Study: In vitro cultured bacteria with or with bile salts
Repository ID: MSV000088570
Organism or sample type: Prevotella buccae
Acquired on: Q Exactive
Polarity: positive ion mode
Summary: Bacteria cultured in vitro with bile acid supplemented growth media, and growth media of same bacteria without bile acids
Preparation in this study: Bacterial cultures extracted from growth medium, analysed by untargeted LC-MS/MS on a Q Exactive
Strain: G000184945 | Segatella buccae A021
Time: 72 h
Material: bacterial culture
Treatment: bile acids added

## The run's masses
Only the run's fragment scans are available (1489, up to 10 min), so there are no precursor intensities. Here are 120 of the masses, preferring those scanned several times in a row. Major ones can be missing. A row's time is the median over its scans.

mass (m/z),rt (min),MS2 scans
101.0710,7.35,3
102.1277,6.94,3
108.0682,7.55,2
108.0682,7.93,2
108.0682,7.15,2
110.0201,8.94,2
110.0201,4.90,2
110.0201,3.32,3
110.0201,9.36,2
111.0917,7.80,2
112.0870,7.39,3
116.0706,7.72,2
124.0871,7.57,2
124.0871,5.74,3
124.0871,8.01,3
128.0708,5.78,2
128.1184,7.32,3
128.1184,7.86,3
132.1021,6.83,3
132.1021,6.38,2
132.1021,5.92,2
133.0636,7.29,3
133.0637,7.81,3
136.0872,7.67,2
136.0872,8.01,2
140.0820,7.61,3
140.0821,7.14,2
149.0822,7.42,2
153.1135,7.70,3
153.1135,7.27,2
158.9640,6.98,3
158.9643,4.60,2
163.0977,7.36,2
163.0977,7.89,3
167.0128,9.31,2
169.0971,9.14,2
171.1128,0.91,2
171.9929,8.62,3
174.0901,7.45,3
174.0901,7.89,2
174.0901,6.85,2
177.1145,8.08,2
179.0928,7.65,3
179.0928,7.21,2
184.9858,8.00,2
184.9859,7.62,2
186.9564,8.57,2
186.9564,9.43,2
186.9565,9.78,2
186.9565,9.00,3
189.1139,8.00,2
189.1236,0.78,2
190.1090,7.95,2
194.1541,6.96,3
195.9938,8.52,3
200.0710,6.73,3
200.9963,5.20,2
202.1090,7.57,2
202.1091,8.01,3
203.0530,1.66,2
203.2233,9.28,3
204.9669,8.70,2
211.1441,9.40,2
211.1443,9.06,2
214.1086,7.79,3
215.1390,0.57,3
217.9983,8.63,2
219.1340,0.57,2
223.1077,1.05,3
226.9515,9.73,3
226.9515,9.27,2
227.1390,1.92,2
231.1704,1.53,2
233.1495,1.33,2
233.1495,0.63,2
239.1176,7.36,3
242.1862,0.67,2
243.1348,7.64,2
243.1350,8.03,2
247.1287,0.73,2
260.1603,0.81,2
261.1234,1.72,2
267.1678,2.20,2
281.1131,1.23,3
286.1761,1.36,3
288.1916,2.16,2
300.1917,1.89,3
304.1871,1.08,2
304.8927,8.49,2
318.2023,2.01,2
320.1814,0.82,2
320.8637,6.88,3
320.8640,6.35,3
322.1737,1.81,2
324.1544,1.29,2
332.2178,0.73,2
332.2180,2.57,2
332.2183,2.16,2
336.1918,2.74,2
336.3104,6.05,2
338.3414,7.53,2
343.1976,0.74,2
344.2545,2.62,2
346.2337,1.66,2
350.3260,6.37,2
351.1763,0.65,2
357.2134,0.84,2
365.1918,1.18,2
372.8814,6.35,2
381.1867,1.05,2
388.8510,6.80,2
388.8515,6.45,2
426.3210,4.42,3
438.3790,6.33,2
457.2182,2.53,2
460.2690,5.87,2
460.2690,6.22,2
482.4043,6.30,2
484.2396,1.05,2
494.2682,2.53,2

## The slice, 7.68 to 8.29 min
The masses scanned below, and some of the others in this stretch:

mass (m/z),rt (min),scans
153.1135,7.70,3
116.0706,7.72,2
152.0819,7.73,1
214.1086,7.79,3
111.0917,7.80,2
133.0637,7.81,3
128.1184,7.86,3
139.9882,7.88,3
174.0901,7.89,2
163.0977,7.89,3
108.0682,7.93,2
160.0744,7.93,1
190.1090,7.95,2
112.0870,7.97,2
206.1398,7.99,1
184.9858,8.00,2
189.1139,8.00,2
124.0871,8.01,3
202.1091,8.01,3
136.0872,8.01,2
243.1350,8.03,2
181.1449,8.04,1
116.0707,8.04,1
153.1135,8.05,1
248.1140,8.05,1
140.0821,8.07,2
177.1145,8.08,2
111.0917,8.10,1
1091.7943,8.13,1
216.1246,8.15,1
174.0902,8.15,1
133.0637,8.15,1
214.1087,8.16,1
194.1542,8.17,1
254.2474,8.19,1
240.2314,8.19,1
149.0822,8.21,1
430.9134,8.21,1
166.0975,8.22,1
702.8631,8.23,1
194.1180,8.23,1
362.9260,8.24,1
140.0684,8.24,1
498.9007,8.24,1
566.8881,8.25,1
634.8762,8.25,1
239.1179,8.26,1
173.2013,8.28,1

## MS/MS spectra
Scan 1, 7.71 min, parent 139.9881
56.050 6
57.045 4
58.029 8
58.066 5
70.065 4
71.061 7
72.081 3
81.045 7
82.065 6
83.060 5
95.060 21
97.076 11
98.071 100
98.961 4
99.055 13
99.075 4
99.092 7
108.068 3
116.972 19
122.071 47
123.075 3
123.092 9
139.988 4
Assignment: No formula scored well. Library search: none.

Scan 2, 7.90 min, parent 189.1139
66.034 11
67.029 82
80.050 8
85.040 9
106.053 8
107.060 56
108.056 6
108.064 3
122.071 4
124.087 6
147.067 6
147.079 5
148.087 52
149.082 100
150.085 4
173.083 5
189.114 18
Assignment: Tentative composition C10H13N4+. A better scan would help confirm this.
Peaks: 66.034 C4H4N+; 67.029 C3H3N2+; 80.050 C5H6N+; 107.060 C6H7N2+; 108.056 C5H6N3+; 124.087 C6H10N3+; 147.067 C7H7N4+; 148.087 C8H10N3+; 149.082 C7H9N4+; 173.083 C9H9N4+; 189.114 C10H13N4+ (precursor)

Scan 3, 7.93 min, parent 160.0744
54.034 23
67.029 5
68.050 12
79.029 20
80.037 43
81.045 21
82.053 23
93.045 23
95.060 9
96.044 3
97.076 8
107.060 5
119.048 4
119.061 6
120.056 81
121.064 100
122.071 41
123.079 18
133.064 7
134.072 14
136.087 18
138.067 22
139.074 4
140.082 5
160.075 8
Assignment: Small ions: 120.056 C6H6N3+, 119.061 C7H7N2+, 97.076 C5H9N2+, 93.045 C5H5N2+, 68.050 C4H6N+, 54.034 C3H4N+. No formula scored well. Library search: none.

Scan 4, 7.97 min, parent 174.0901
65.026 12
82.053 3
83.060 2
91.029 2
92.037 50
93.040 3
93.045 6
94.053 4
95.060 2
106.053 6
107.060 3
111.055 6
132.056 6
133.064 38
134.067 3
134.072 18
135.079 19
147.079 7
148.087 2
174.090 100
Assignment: Precursor loses HCN to 147.079. Small ions: 134.072 C7H8N3+, 132.056 C7H6N3+, 107.060 C6H7N2+. No formula scored well. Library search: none.

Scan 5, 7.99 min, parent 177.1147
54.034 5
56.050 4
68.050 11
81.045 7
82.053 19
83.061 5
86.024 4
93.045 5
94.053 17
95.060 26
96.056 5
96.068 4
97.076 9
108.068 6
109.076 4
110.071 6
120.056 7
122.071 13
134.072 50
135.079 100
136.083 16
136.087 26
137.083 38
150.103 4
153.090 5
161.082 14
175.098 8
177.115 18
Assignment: Small ions: 161.082 C8H9N4+, 137.083 C6H9N4+, 136.087 C7H10N3+, 134.072 C7H8N3+, 122.071 C6H8N3+, 120.056 C6H6N3+, 110.071 C5H8N3+, 97.076 C5H9N2+, 95.060 C5H7N2+, 81.045 C4H5N2+, 68.050 C4H6N+. No formula scored well. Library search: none.

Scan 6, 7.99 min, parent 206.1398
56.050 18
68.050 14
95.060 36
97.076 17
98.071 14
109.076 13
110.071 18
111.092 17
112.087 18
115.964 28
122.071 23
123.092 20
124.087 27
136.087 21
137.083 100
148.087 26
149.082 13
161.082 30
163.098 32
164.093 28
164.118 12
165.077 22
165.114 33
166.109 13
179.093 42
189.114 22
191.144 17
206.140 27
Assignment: Tentative composition C10H16N5+.
Peaks: 56.050 C3H6N+; 68.050 C4H6N+; 95.060 C5H7N2+; 97.076 C5H9N2+; 98.071 C4H8N3+; 109.076 C6H9N2+; 110.071 C5H8N3+; 111.092 C6H11N2+; 112.087 C5H10N3+; 122.071 C6H8N3+; 123.092 C7H11N2+; 124.087 C6H10N3+; 136.087 C7H10N3+; 137.083 C6H9N4+; 148.087 C8H10N3+; 149.082 C7H9N4+; 161.082 C8H9N4+; 163.098 C8H11N4+; 164.093 C7H10N5+; 164.118 C9H14N3+; 165.114 C8H13N4+; 166.109 C7H12N5+; 189.114 C10H13N4+; 206.140 C10H16N5+ (precursor)

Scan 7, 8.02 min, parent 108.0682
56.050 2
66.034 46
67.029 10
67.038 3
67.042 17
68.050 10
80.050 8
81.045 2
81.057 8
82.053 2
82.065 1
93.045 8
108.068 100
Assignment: Precursor loses HCN to 81.057. Small ions: 93.045 C5H5N2+, 80.050 C5H6N+, 68.050 C4H6N+, 67.029 C3H3N2+, 66.034 C4H4N+. No formula scored well. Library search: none.

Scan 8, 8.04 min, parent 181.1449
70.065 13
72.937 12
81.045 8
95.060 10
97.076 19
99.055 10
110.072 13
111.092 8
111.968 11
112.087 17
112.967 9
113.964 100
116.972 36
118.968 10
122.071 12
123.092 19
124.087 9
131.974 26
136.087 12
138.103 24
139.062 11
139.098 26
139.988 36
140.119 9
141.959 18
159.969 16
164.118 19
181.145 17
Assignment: Tentative composition C9H17N4+. Another ion of the same compound would help confirm this. Some main peaks are unassigned, so the spectrum may be mixed.

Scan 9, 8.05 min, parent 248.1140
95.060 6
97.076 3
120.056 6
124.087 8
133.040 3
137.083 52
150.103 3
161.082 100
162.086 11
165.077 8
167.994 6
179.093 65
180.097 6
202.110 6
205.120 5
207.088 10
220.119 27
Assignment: Tentative composition C11H14N5O2+.
Peaks: 95.060 C5H7N2+; 120.056 C6H6N3+; 124.087 C6H10N3+; 137.083 C6H9N4+; 161.082 C8H9N4+; 165.077 C7H9N4O+; 179.093 C8H11N4O+; 202.110 C10H12N5+; 207.088 C9H11N4O2+; 220.119 C10H14N5O+

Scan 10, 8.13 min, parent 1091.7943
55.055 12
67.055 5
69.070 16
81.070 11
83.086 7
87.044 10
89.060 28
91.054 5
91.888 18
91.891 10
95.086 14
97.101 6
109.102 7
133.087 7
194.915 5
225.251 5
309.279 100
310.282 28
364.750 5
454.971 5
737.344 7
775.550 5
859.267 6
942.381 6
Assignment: Small ions: 109.102 C8H13+, 97.101 C7H13+, 95.086 C7H11+, 91.054 C7H7+, 89.060 C4H9O2+, 87.044 C4H7O2+, 83.086 C6H11+, 81.070 C6H9+, 69.070 C5H9+, 55.055 C4H7+. No formula scored well. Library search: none.

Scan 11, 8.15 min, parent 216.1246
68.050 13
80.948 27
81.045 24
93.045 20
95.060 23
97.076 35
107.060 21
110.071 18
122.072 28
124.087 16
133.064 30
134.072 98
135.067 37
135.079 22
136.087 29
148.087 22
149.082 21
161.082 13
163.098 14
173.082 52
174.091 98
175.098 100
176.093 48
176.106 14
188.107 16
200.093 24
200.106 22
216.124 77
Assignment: Tentative composition C11H14N5+. This spectrum alone may not be enough to confirm it.
Peaks: 68.050 C4H6N+; 81.045 C4H5N2+; 93.045 C5H5N2+; 95.060 C5H7N2+; 97.076 C5H9N2+; 107.060 C6H7N2+; 110.071 C5H8N3+; 122.072 C6H8N3+; 124.087 C6H10N3+; 133.064 C7H7N3+•; 134.072 C7H8N3+; 135.067 C6H7N4+; 135.079 C7H9N3+•; 136.087 C7H10N3+; 148.087 C8H10N3+; 149.082 C7H9N4+; 161.082 C8H9N4+; 163.098 C8H11N4+; 173.082 C9H9N4+; 174.091 C9H10N4+•; 175.098 C9H11N4+; 176.093 C8H10N5+; 176.106 C9H12N4+•; 188.107 C10H12N4+•; 200.093 C10H10N5+; 200.106 C11H12N4+•; 216.124 C11H14N5+ (precursor)

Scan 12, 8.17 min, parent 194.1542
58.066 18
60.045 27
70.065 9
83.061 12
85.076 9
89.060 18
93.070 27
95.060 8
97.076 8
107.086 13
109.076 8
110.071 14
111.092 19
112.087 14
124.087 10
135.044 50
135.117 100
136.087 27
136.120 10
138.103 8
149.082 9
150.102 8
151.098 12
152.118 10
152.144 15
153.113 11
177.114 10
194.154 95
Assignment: Ion formula C12H20NO+; adduct and structure open. A better scan would help confirm this.
Peaks: 58.066 C3H8N+; 60.045 C2H6NO+; 70.065 C4H8N+; 93.070 C7H9+; 107.086 C8H11+; 135.117 C10H15+; 152.144 C10H18N+; 194.154 C12H20NO+ (precursor)

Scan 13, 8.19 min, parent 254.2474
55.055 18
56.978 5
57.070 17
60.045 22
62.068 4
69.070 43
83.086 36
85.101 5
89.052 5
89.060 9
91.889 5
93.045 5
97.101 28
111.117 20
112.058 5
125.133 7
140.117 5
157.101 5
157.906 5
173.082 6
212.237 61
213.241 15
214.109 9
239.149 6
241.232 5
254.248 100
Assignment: Ion C16H32NO+, likely [M+H]+ of C16H31NO; structure open.
Peaks: 55.055 C4H7+; 57.070 C4H9+; 60.045 C2H6NO+; 69.070 C5H9+; 83.086 C6H11+; 85.101 C6H13+; 97.101 C7H13+; 111.117 C8H15+; 125.133 C9H17+; 212.237 C14H30N+; 254.248 C16H32NO+ (precursor)

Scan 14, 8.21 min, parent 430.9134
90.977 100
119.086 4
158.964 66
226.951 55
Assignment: Reads as salt cluster ion.

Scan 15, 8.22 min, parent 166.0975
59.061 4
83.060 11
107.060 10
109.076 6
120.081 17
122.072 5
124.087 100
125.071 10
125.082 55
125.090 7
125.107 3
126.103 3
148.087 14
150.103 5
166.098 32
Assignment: Ion C8H12N3O+, likely [M+H]+ of C8H11N3O; structure open.
Candidates for C8H11N3O [M+H]+, with the chance of each: 0.09 N-(2,5-dimethylpyrimidin-4-yl)acetamide, CC(=O)Nc1nc(C)ncc1C (in silico); 0.04 CC(=O)Nc1cnc(C)nc1C (in silico); 0.04 CC(=O)Nc1nc(C)cnc1C (in silico); 0.83 none of these
Peaks: 83.060 C4H7N2+; 107.060 C6H7N2+; 109.076 C6H9N2+; 122.072 C6H8N3+; 124.087 C6H10N3+; 125.071 C6H9N2O+; 148.087 C8H10N3+; 166.098 C8H12N3O+ (precursor)

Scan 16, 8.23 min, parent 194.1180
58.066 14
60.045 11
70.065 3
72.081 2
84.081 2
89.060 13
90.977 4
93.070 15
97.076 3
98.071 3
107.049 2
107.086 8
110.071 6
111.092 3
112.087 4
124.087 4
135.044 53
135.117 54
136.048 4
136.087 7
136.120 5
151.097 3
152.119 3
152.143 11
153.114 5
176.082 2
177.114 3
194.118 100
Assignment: Tentative composition C11H16NO2+. A better scan would help confirm this.
Candidates, with the chance of each: 0.24 (3-carboxyphenyl)methyl-trimethylazanium, C[N+](C)(C)Cc1cccc(C(=O)O)c1 as [M]+; 0.13 (4-carboxyphenyl)methyl-trimethylazanium, C[N+](C)(C)Cc1ccc(C(=O)O)cc1 as [M]+; 0.05 1,3-Benzodioxolylbutanamine, CCC(N)Cc1ccc2c(c1)OCO2 as [M+H]+; 0.58 none of these
Peaks: 58.066 C3H8N+; 60.045 C2H6NO+; 70.065 C4H8N+; 72.081 C4H10N+; 84.081 C5H10N+; 93.070 C7H9+; 107.049 C7H7O+; 107.086 C8H11+; 135.044 C8H7O2+; 135.117 C10H15+; 194.118 C11H16NO2+ (precursor)

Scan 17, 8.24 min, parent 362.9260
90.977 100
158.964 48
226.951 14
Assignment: Reads as salt cluster ion.

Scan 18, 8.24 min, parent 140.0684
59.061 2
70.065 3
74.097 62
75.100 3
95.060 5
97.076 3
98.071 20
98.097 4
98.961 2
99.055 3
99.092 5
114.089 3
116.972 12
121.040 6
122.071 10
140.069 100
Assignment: Small ions: 98.071 C4H8N3+, 95.060 C5H7N2+. No formula scored well. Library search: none.

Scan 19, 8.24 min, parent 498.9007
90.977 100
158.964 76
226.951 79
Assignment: Reads as salt cluster ion.

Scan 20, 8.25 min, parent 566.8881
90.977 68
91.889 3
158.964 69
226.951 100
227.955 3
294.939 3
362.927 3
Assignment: Reads as salt cluster ion.

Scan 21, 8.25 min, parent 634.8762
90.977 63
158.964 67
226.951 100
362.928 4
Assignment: Reads as salt cluster ion.

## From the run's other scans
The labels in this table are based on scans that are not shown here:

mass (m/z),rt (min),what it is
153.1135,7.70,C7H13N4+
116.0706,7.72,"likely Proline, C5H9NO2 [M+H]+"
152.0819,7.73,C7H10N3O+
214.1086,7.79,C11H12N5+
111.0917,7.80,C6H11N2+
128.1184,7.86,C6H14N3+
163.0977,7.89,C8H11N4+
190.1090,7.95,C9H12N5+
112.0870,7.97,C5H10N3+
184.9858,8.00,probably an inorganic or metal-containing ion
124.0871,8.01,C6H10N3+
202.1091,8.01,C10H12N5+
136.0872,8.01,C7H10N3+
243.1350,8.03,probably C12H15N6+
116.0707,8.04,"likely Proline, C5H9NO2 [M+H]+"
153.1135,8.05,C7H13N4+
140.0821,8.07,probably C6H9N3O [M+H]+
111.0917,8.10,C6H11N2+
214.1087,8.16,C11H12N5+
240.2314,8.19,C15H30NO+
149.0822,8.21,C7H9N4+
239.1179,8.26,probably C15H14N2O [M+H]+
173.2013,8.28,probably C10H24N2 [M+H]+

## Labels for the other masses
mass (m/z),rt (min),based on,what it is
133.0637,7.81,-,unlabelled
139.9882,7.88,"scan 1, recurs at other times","unlabelled (perhaps background, or a peak's tail)"
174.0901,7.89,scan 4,unlabelled
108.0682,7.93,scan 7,unlabelled
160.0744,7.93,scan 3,unlabelled
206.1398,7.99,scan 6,tentatively C10H16N5+
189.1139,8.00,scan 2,tentatively C10H13N4+
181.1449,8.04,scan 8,tentatively C9H17N4+ (the spectrum may be mixed)
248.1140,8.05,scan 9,tentatively C11H14N5O2+
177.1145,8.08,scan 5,unlabelled
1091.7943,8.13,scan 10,unlabelled
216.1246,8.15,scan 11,tentatively C11H14N5+
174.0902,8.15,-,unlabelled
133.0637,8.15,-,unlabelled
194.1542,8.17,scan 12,probably C12H20NO+
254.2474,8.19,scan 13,probably C16H31NO [M+H]+
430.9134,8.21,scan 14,probably a salt cluster ion
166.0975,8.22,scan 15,probably C8H11N3O [M+H]+
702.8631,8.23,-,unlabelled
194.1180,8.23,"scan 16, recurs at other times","tentatively C11H16NO2+ (perhaps background, or a peak's tail)"
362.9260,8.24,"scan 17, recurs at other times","probably a salt cluster ion (perhaps background, or a peak's tail)"
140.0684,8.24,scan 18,unlabelled
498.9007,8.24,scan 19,probably a salt cluster ion
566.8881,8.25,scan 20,probably a salt cluster ion
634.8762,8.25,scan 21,probably a salt cluster ion